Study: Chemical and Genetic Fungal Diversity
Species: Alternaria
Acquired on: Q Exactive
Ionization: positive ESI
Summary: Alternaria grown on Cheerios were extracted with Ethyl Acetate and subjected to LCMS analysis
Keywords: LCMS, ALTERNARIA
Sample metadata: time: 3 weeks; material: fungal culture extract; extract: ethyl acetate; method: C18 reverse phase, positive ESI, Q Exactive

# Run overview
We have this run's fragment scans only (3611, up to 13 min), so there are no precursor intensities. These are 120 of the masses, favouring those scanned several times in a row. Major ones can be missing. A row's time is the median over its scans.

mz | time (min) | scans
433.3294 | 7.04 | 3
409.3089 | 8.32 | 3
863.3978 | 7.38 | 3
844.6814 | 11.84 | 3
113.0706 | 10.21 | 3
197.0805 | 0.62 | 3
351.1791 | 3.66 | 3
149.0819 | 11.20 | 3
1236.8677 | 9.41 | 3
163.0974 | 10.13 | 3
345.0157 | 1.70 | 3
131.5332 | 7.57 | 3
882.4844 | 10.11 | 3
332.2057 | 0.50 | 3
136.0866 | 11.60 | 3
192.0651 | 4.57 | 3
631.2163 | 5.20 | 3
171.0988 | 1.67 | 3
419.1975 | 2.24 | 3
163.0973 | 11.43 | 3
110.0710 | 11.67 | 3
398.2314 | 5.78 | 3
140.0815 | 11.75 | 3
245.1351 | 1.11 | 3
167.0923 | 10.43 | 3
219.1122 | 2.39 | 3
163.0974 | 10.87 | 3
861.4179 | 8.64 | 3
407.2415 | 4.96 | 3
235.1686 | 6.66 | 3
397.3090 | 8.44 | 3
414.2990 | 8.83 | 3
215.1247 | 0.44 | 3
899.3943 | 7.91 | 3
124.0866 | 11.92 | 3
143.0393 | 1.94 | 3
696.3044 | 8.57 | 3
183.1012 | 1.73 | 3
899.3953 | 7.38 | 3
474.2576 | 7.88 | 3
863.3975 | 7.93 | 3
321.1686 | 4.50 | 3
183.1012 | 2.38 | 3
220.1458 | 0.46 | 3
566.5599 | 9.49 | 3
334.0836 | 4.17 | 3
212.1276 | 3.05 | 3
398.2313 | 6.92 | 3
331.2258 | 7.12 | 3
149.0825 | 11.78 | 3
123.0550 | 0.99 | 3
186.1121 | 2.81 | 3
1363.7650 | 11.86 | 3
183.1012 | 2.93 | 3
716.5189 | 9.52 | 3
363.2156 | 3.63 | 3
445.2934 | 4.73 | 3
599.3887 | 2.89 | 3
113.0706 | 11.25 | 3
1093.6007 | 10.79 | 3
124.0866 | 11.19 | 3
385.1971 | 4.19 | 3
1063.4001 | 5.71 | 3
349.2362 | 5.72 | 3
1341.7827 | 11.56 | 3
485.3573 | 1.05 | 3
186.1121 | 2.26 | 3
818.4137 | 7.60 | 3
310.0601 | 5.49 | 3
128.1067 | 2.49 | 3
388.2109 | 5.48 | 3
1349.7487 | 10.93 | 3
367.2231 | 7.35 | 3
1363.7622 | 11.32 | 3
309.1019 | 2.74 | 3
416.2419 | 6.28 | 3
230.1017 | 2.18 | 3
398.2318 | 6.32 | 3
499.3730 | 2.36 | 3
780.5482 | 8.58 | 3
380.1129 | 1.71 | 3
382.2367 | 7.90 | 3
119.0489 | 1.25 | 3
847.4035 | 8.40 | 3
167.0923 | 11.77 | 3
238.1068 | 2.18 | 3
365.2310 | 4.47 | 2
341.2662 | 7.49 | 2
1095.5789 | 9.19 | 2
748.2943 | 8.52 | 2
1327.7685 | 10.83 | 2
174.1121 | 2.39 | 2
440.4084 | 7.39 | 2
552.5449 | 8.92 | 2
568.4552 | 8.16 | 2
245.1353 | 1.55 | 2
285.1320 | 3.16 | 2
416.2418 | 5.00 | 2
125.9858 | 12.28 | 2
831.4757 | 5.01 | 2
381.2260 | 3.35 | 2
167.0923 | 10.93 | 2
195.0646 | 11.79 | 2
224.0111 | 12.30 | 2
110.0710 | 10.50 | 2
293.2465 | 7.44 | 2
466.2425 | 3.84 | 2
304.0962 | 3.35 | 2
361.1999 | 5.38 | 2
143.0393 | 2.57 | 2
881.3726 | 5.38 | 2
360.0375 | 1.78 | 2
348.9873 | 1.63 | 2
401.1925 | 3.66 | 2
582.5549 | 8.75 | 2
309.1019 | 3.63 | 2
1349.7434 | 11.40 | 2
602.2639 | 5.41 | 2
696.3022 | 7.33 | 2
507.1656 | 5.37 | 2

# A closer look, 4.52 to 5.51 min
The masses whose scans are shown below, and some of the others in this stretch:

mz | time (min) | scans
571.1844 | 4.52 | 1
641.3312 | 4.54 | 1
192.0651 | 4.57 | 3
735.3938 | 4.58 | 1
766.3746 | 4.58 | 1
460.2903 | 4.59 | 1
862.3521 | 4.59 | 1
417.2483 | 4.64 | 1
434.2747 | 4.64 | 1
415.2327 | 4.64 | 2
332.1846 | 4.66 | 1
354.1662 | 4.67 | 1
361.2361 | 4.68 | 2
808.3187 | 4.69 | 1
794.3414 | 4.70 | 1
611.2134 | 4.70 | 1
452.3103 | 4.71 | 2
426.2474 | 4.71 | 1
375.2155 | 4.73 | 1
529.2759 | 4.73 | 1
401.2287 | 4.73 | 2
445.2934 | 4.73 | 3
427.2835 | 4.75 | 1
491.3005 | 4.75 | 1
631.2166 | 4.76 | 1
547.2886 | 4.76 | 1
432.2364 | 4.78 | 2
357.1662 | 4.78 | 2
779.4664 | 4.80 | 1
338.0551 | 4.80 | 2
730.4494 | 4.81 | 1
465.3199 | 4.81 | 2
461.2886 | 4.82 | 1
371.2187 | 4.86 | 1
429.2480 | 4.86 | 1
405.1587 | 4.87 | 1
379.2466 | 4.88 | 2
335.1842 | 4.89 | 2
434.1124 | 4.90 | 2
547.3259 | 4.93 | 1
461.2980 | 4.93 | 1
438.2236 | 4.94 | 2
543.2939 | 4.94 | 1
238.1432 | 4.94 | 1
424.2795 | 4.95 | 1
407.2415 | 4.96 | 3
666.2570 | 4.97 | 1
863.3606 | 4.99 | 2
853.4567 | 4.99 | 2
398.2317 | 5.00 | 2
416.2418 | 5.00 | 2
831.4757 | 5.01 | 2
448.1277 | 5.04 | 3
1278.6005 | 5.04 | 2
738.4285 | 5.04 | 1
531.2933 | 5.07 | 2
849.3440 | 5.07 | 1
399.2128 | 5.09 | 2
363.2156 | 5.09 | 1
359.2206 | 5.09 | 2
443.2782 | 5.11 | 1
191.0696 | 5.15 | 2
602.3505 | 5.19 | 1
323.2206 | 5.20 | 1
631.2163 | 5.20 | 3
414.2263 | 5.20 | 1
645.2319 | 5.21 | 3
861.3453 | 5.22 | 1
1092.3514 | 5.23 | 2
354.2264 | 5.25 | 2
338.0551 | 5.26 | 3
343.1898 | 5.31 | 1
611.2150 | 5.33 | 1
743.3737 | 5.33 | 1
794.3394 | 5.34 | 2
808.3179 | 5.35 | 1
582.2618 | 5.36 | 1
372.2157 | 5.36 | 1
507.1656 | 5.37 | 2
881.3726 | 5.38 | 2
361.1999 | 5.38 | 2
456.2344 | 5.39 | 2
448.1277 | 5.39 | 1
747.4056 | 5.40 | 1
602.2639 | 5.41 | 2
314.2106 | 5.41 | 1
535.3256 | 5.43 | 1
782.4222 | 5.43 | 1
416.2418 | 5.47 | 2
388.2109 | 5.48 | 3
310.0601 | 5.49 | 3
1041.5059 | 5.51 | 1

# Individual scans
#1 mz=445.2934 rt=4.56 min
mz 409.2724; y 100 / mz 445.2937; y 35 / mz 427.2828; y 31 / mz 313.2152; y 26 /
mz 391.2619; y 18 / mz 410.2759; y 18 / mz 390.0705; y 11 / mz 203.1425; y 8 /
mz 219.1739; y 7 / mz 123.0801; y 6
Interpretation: Ion formula C27H41O5+; adduct and structure open. (p = 1.00).
Assigned peaks: 445.2937 = C27H41O5+ precursor; 427.2828 = C27H39O4+ loss of H2O; 409.2724 = C27H37O3+ loss of 2 H2O; 391.2619 = C27H35O2+ loss of 3 H2O; 313.2152 = C21H29O2+; 219.1739 = C15H23O+; 203.1425 = C14H19O+; 123.0801 = C8H11O+

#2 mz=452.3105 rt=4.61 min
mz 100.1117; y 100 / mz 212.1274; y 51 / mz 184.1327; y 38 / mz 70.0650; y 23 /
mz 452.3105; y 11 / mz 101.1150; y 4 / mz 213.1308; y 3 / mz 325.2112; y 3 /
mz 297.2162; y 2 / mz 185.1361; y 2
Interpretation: C24H42N3O5+; most likely C24H41N3O5 as [M+H]+. No structure assigned. (p = 0.81). Likely class: Peptidomimetics.
Assigned peaks: 452.3105 = C24H42N3O5+ precursor; 212.1274 = C11H18NO3+; 184.1327 = C10H18NO2+; 100.1117 = C6H14N+; 70.0650 = C4H8N+

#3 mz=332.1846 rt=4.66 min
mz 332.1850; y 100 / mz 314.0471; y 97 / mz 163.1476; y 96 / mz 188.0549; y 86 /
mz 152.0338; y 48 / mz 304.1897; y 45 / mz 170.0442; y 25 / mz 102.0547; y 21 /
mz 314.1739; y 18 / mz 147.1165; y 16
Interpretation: Ion formula C19H26NO4+; adduct and structure open. (p = 1.00).
Assigned peaks: 332.1850 = C19H26NO4+ precursor; 314.1739 = C19H24NO3+ loss of H2O; 304.1897 = C18H26NO3+ loss of CO; 170.0442 = C7H8NO4+; 163.1476 = C12H19+; 152.0338 = C7H6NO3+; 147.1165 = C11H15+; 102.0547 = C4H8NO2+

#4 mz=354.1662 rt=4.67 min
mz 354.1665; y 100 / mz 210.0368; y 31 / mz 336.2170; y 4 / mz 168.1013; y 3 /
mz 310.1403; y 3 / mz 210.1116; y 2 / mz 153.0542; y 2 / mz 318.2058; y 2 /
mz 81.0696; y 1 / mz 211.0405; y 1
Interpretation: Best ion formula, uncertain: C19H25NNaO4+. This ion alone may not settle the call.

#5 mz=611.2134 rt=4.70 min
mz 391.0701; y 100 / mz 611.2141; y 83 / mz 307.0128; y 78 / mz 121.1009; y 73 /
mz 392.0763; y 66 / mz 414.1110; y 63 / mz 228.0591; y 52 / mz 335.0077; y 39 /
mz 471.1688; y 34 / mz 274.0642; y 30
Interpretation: Fragments with one fitting formula: 121.1009 C9H13+. No formula scored well. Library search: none.

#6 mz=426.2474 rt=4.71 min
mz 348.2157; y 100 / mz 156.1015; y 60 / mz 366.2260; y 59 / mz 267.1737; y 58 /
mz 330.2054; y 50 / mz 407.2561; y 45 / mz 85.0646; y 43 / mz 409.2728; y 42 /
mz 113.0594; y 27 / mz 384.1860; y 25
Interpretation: Best ion formula, uncertain: C22H36NO7+. This ion alone may not settle the call. (p = 0.57).
Assigned peaks: 366.2260 = C20H32NO5+ loss of C2H4O2; 348.2157 = C20H30NO4+ loss of C2H6O3; 330.2054 = C20H28NO3+; 267.1737 = C19H23O+; 156.1015 = C8H14NO2+; 113.0594 = C6H9O2+; 85.0646 = C5H9O+

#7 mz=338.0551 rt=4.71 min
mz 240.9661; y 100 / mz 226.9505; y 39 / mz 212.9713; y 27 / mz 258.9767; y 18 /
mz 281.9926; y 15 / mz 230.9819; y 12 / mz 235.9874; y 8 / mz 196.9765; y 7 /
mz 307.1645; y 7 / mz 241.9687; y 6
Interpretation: Likely inorganic or metal-containing ion. (p = 0.80)

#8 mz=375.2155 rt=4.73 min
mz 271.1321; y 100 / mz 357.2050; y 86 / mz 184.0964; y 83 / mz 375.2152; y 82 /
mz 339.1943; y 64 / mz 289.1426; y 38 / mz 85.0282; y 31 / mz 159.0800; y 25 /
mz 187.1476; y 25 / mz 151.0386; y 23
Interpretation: C22H31O5+; most likely C22H30O5 as [M+H]+. No structure assigned. (p = 0.73).
Assigned peaks: 375.2152 = C22H31O5+ precursor; 357.2050 = C22H29O4+ loss of H2O; 339.1943 = C22H27O3+ loss of 2 H2O; 289.1426 = C17H21O4+ loss of C5H10O; 271.1321 = C17H19O3+; 187.1476 = C14H19+; 159.0800 = C11H11O+; 151.0386 = C8H7O3+; 85.0282 = C4H5O2+
Chance of each structure for C22H30O5 [M+H]+: C=C(C)C(O)CC=C(C)C1CCC2(C)OC3=C(CC12)C(=O)C1(O)COC3C1 (in silico) (11%); Macrophorin B, C=C1CCC2C(C)(C)C(=O)CCC2(C)C1CC12OC1C(O)C(CO)=CC2=O (4%); something else (85%)

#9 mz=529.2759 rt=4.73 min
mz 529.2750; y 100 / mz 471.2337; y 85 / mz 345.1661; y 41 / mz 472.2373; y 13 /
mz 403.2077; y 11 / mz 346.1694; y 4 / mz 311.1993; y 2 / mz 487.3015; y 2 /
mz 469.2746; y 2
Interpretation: C28H42NaO8+; most likely C28H42O8 as [M+Na]+. No structure assigned. (p = 0.78).
Assigned peaks: 529.2750 = C28H42NaO8+ precursor; 471.2337 = C25H36NaO7+ loss of C3H6O; 403.2077 = C21H32NaO6+; 345.1661 = C18H26NaO5+

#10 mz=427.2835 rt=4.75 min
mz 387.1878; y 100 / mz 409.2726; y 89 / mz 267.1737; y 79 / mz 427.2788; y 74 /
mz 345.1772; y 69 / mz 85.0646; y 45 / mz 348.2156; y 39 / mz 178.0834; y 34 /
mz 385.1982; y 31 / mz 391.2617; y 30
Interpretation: Neutral losses: H2O to 409.2726, 2 H2O to 391.2617. Fragments with one fitting formula: 85.0646 C5H9O+. No formula scored well. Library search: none.

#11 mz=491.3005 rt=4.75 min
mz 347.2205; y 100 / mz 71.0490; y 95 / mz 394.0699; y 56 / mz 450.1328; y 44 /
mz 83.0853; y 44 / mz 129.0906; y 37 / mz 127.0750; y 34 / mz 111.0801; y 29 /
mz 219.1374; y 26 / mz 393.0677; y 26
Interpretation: Best ion formula, uncertain: C28H43O7+. (p = 0.81).
Assigned peaks: 347.2205 = C21H31O4+; 219.1374 = C14H19O2+; 129.0906 = C7H13O2+; 127.0750 = C7H11O2+; 111.0801 = C7H11O+; 83.0853 = C6H11+; 71.0490 = C4H7O+

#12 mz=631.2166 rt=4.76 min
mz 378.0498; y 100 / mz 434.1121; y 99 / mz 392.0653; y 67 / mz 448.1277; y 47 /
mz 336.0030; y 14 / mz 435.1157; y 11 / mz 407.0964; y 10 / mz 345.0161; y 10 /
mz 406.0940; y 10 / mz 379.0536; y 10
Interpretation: No formula scored well. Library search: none.

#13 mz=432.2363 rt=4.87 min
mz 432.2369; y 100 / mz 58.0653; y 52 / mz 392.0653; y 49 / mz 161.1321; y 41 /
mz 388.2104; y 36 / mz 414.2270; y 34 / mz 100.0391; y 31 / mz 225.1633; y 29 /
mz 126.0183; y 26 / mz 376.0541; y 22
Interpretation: C24H34NO6+; most likely C24H33NO6 as [M+H]+. No structure assigned. (p = 0.83).
Assigned peaks: 432.2369 = C24H34NO6+ precursor; 414.2270 = C24H32NO5+ loss of H2O; 388.2104 = C22H30NO5+ loss of C2H4O; 225.1633 = C17H21+; 161.1321 = C12H17+; 126.0183 = C5H4NO3+; 100.0391 = C4H6NO2+; 58.0653 = C3H8N+

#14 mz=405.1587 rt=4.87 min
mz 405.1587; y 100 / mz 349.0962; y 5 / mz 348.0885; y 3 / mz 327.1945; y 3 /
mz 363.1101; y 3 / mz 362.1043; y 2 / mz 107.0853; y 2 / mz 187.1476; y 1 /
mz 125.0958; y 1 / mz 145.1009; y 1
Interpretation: Neutral losses: C4H8 to 349.0962. Fragments with one fitting formula: 145.1009 C11H13+, 125.0958 C8H13O+, 107.0853 C8H11+. No formula scored well. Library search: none.

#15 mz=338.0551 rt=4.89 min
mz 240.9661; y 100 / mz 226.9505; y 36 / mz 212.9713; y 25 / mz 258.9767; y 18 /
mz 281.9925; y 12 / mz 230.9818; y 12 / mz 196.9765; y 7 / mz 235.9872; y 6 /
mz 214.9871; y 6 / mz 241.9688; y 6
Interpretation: Likely inorganic or metal-containing ion. (p = 0.80)

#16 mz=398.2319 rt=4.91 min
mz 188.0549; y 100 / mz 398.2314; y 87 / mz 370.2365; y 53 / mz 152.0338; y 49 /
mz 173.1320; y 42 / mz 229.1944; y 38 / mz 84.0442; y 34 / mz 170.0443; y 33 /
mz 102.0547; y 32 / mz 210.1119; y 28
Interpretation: C24H32NO4+; most likely C24H31NO4 as [M+H]+. No structure assigned. (p = 0.91). Likely class: Pyrrolines.
Assigned peaks: 398.2314 = C24H32NO4+ precursor; 370.2365 = C23H32NO3+ loss of CO; 229.1944 = C17H25+; 210.1119 = C11H16NO3+; 173.1320 = C13H17+; 170.0443 = C7H8NO4+; 152.0338 = C7H6NO3+; 102.0547 = C4H8NO2+; 84.0442 = C4H6NO+
Chance of each structure for C24H31NO4 [M+H]+: Altercrasin E, CC=CC1C=C2C=CC3CC(C)CCC3C2(C)C(=O)C12C(=O)NC(C(C)O)C2=O (15%); CC=CC=CC1C=CC2CC(C)C=CC2C1(C)C(O)=C1C(=O)NC(C(C)O)C1=O (in silico) (10%); something else (75%)

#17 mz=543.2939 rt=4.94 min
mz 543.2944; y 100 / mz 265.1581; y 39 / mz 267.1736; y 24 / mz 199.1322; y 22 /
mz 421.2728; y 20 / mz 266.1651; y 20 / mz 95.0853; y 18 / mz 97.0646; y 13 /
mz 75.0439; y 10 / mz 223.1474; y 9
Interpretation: Formula only (level 4): ion C31H43O8+; adduct uncertain.
Assigned peaks: 543.2944 = C31H43O8+ precursor; 421.2728 = C28H37O3+; 267.1736 = C19H23O+; 266.1651 = C19H22O+•; 265.1581 = C19H21O+; 223.1474 = C17H19+; 199.1322 = C11H19O3+; 97.0646 = C6H9O+; 95.0853 = C7H11+; 75.0439 = C3H7O2+

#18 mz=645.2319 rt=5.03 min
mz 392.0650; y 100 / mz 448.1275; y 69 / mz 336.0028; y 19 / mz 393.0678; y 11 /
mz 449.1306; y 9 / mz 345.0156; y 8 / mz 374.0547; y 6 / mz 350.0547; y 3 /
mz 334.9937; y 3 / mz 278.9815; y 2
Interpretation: Best ion formula, uncertain: C33H39O13+. The selected precursor is its M+2 isotope peak.

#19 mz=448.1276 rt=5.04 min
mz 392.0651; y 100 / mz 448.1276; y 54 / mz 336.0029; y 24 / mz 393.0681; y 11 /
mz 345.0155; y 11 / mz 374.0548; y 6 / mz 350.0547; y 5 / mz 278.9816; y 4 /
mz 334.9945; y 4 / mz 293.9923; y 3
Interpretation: Likely metal adduct ion. (p = 0.50)

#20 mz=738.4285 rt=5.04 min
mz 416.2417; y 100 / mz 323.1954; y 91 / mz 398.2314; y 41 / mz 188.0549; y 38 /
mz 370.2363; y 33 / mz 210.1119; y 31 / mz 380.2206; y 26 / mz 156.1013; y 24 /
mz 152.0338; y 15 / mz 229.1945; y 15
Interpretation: Fragments with one fitting formula: 156.1013 C8H14NO2+. No formula scored well. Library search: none.

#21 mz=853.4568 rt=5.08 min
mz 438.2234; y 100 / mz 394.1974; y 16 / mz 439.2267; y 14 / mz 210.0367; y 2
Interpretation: Best ion formula, uncertain: C48H66N2NaO10+. This ion alone may not settle the call. (p = 0.76).
Assigned peaks: 438.2234 = C24H33NNaO5+; 394.1974 = C22H29NNaO4+

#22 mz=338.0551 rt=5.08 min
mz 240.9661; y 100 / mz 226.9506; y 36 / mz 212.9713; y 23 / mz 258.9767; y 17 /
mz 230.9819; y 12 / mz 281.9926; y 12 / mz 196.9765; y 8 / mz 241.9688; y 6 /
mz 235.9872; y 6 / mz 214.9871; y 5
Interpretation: Likely inorganic or metal-containing ion. (p = 0.80)

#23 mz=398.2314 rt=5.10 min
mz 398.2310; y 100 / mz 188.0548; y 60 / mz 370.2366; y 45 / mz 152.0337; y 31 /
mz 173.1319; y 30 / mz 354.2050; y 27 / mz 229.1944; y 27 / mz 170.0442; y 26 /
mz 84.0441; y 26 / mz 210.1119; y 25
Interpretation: C24H32NO4+; most likely C24H31NO4 as [M+H]+. No structure assigned. (p = 0.90). Likely class: Pyrrolines.
Assigned peaks: 398.2310 = C24H32NO4+ precursor; 370.2366 = C23H32NO3+ loss of CO; 354.2050 = C22H28NO3+ loss of C2H4O; 229.1944 = C17H25+; 210.1119 = C11H16NO3+; 173.1319 = C13H17+; 170.0442 = C7H8NO4+; 152.0337 = C7H6NO3+; 84.0441 = C4H6NO+
Chance of each structure for C24H31NO4 [M+H]+: Altercrasin E, CC=CC1C=C2C=CC3CC(C)CCC3C2(C)C(=O)C12C(=O)NC(C(C)O)C2=O (15%); CC=CC=CC1C=CC2CC(C)C=CC2C1(C)C(O)=C1C(=O)NC(C(C)O)C1=O (in silico) (10%); something else (75%)

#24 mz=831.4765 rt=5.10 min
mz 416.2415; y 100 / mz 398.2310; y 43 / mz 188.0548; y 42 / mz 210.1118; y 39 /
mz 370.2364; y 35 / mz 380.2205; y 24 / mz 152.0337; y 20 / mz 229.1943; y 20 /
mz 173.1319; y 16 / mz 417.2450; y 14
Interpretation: Best ion formula, uncertain: C48H67N2O10+. (p = 0.81).
Assigned peaks: 416.2415 = C24H34NO5+; 398.2310 = C24H32NO4+; 380.2205 = C24H30NO3+; 370.2364 = C23H32NO3+; 229.1943 = C17H25+; 210.1118 = C11H16NO3+; 188.0548 = C7H10NO5+; 173.1319 = C13H17+; 152.0337 = C7H6NO3+

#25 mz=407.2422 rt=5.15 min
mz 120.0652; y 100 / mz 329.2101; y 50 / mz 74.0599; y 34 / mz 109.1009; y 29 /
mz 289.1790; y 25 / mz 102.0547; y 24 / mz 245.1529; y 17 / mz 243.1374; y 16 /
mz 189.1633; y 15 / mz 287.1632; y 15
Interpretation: C23H35O6+; most likely C23H34O6 as [M+H]+. No structure assigned. (p = 0.96).
Assigned peaks: 329.2101 = C21H29O3+ loss of C2H6O3; 289.1790 = C18H25O3+; 287.1632 = C18H23O3+; 245.1529 = C16H21O2+; 243.1374 = C16H19O2+; 189.1633 = C14H21+; 109.1009 = C8H13+

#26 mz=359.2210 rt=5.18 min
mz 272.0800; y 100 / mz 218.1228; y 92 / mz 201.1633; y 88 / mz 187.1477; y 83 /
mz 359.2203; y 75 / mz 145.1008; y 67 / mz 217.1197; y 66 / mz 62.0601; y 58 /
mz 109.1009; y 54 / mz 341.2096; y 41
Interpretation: Ion formula C22H31O4+; adduct and structure open. (p = 1.00).
Assigned peaks: 359.2203 = C22H31O4+ precursor; 341.2096 = C22H29O3+ loss of H2O; 201.1633 = C15H21+; 187.1477 = C14H19+; 145.1008 = C11H13+; 109.1009 = C8H13+

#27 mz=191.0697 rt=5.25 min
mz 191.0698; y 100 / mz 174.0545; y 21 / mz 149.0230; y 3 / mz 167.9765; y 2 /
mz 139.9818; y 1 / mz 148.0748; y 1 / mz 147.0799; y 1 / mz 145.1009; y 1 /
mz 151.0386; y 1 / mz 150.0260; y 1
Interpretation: Ion formula C11H11O3+; adduct and structure open. This scan alone may not settle the call.

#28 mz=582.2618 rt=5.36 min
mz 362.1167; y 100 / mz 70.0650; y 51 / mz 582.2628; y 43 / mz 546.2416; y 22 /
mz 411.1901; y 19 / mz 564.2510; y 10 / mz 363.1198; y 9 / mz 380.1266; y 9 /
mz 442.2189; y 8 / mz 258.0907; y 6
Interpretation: Neutral losses: 2 H2O to 546.2416. Fragments with one fitting formula: 70.0650 C4H8N+. Commonly read as 70.0650 (proline immonium), though other structures fit. Ranked ion formulas (unconfirmed): C31H40N3O6S+, score 0.42. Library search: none.

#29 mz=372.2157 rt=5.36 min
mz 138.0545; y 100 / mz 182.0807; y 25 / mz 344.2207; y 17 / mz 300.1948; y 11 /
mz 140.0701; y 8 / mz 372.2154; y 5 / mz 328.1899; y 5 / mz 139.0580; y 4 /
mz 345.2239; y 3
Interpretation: Ion formula C22H30NO4+; adduct and structure open. (p = 0.95).
Assigned peaks: 372.2154 = C22H30NO4+ precursor; 344.2207 = C21H30NO3+ loss of CO; 328.1899 = C20H26NO3+ loss of C2H4O; 300.1948 = C19H26NO2+ loss of C3H4O2; 182.0807 = C9H12NO3+; 140.0701 = C7H10NO2+; 138.0545 = C7H8NO2+

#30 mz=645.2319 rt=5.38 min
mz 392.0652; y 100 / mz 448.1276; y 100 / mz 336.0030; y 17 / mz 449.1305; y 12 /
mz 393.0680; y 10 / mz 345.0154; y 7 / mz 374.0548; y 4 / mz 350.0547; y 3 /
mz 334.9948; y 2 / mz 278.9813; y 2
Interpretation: Best ion formula, uncertain: C33H39O13+. The selected precursor is its M+2 isotope peak.

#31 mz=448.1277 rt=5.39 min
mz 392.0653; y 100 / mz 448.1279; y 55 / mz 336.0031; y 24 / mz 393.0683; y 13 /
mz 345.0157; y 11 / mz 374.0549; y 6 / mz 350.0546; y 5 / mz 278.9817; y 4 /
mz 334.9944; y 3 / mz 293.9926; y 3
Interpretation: Likely metal adduct ion. (p = 0.50)

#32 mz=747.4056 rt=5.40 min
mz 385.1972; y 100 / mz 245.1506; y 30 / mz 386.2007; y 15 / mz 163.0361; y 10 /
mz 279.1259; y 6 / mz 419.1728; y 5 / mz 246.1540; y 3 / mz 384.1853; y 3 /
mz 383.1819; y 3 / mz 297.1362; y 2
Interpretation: Ion formula C42H60NaO10+; adduct and structure open. (p = 0.97). Likely class: Naphthopyrans.
Assigned peaks: 385.1972 = C21H30NaO5+; 245.1506 = C14H22NaO2+; 163.0361 = C7H8NaO3+

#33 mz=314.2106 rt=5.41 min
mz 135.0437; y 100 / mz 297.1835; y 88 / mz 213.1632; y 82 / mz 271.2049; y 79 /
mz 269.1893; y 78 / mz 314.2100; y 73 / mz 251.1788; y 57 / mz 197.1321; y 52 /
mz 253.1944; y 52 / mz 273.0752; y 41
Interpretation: Ion formula C20H28NO2+; adduct and structure open. (p = 0.97).
Assigned peaks: 314.2100 = C20H28NO2+ precursor; 297.1835 = C20H25O2+ loss of NH3; 271.2049 = C19H27O+ loss of HNCO; 269.1893 = C19H25O+ loss of CH3NO; 253.1944 = C19H25+ loss of CH3NO2; 251.1788 = C19H23+ loss of CH5NO2; 213.1632 = C16H21+; 197.1321 = C15H17+; 135.0437 = C8H7O2+

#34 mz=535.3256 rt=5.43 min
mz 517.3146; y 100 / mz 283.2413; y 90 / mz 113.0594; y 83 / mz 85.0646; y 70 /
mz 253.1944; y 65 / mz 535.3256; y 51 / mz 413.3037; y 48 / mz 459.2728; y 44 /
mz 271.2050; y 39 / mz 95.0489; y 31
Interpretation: C30H47O8+; most likely C30H46O8 as [M+H]+. No structure assigned. (p = 0.94). Likely class: Steroids and steroid derivatives.
Assigned peaks: 535.3256 = C30H47O8+ precursor; 517.3146 = C30H45O7+ loss of H2O; 459.2728 = C27H39O6+ loss of C3H8O2; 413.3037 = C27H41O3+; 283.2413 = C21H31+; 271.2050 = C19H27O+; 253.1944 = C19H25+; 113.0594 = C6H9O2+; 95.0489 = C6H7O+; 85.0646 = C5H9O+

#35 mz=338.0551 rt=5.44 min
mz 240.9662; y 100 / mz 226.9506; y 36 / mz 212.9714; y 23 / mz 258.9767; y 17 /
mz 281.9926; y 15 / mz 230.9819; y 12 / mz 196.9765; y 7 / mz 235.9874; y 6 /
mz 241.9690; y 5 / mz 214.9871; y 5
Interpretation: Likely inorganic or metal-containing ion. (p = 0.80)

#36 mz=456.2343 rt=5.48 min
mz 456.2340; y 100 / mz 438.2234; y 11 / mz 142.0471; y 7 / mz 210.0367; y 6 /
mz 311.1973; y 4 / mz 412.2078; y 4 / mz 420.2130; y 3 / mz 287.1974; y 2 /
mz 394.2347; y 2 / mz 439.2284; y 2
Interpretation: C24H35NNaO6+; most likely C24H35NO6 as [M+Na]+. No structure assigned. (p = 0.97).
Assigned peaks: 456.2340 = C24H35NNaO6+ precursor; 438.2234 = C24H33NNaO5+ loss of H2O; 412.2078 = C22H31NNaO5+ loss of C2H4O; 394.2347 = C23H33NNaO3+ loss of CH2O3; 311.1973 = C19H28NaO2+; 287.1974 = C17H28NaO2+; 210.0367 = C7H9NNaO5+; 142.0471 = C4H9NNaO3+

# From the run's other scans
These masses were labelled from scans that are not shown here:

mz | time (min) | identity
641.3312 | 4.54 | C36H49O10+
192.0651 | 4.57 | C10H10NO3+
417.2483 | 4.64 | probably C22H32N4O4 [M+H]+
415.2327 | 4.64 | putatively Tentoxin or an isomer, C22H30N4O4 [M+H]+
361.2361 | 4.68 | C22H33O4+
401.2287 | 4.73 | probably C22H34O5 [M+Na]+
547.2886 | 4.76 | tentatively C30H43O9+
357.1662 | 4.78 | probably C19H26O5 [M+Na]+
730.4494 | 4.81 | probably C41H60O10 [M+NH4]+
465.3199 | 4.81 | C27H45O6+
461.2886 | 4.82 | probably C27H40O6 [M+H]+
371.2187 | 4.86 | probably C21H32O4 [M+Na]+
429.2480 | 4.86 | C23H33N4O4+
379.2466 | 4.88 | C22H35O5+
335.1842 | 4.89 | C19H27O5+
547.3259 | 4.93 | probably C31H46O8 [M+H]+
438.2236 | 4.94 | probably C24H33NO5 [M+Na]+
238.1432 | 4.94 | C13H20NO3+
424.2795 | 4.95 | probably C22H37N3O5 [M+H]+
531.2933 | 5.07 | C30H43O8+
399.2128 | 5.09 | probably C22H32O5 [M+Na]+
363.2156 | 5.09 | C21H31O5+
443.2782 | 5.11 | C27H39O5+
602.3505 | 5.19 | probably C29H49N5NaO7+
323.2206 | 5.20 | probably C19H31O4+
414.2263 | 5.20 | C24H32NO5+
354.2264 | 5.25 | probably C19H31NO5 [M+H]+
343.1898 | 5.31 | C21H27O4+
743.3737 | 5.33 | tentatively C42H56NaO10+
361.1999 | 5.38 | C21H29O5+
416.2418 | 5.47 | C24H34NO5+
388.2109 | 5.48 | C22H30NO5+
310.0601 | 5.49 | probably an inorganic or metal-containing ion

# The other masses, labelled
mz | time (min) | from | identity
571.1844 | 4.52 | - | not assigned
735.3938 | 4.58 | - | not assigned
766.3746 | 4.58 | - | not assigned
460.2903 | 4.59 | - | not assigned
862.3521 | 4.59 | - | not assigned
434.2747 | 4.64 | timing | probably [M+NH4]+ of the molecule that gives 417.2483 (C22H32N4O4)
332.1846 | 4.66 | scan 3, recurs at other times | C19H26NO4+ (perhaps background, or a peak's tail)
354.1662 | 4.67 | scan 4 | tentatively C19H25NNaO4+
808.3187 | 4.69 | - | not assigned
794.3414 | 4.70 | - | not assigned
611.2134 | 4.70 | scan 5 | not assigned
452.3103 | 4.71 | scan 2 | probably C24H41N3O5 [M+H]+
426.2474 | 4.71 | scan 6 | tentatively C22H36NO7+
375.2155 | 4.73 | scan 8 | probably C22H30O5 [M+H]+
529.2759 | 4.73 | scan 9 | probably C28H42O8 [M+Na]+
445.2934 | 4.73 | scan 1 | C27H41O5+
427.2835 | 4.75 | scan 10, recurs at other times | not assigned (perhaps background, or a peak's tail)
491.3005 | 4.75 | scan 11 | tentatively C28H43O7+
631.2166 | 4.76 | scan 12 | not assigned
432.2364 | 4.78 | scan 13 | probably C24H33NO6 [M+H]+
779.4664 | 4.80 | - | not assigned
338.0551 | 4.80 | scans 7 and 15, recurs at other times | probably an inorganic or metal-containing ion (perhaps background, or a peak's tail)
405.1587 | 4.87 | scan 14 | not assigned
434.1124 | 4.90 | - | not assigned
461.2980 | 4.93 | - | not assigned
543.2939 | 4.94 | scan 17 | C31H43O8+
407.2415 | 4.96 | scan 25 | probably C23H34O6 [M+H]+
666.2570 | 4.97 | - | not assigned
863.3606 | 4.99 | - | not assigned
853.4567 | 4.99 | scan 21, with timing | probably [2M+Na]+ of the molecule that gives 438.2236 (C24H33NO5)
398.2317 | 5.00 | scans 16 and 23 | probably C24H31NO4 [M+H]+
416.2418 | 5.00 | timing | probably [M+H]+ of the molecule that gives 438.2236 (C24H33NO5)
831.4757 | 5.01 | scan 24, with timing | probably [2M+H]+ of the molecule that gives 438.2236 (C24H33NO5)
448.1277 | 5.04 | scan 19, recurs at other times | probably a metal adduct ion (perhaps background, or a peak's tail)
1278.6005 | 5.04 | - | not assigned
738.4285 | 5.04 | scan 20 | not assigned
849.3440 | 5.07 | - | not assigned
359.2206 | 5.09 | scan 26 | C22H31O4+
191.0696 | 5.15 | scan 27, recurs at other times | probably C11H11O3+ (perhaps background, or a peak's tail)
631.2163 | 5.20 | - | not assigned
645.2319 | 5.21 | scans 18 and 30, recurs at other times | perhaps an isotope peak of C33H39O13+ (perhaps background, or a peak's tail)
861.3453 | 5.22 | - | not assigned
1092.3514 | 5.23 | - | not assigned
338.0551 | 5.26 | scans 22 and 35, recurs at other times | probably an inorganic or metal-containing ion (perhaps background, or a peak's tail)
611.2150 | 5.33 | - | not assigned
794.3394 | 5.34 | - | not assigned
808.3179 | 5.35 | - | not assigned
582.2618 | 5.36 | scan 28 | not assigned
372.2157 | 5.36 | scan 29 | C22H30NO4+
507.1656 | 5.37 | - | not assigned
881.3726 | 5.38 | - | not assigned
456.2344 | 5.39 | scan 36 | probably C24H35NO6 [M+Na]+
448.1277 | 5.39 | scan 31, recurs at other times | probably a metal adduct ion (perhaps background, or a peak's tail)
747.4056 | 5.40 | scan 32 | C42H60NaO10+
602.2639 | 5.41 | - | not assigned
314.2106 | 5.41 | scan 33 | C20H28NO2+
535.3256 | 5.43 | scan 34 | probably C30H46O8 [M+H]+
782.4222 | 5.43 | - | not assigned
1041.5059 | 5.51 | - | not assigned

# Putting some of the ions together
- At 4.64 min, 2 masses probably come from one molecule, C22H32N4O4: 417.2483 [M+H]+ and 434.2747 [M+NH4]+.
- At 4.94 min, 4 masses probably come from one molecule, C24H33NO5: 438.2236 [M+Na]+, 416.2418 [M+H]+, 831.4757 [2M+H]+ and 853.4567 [2M+Na]+.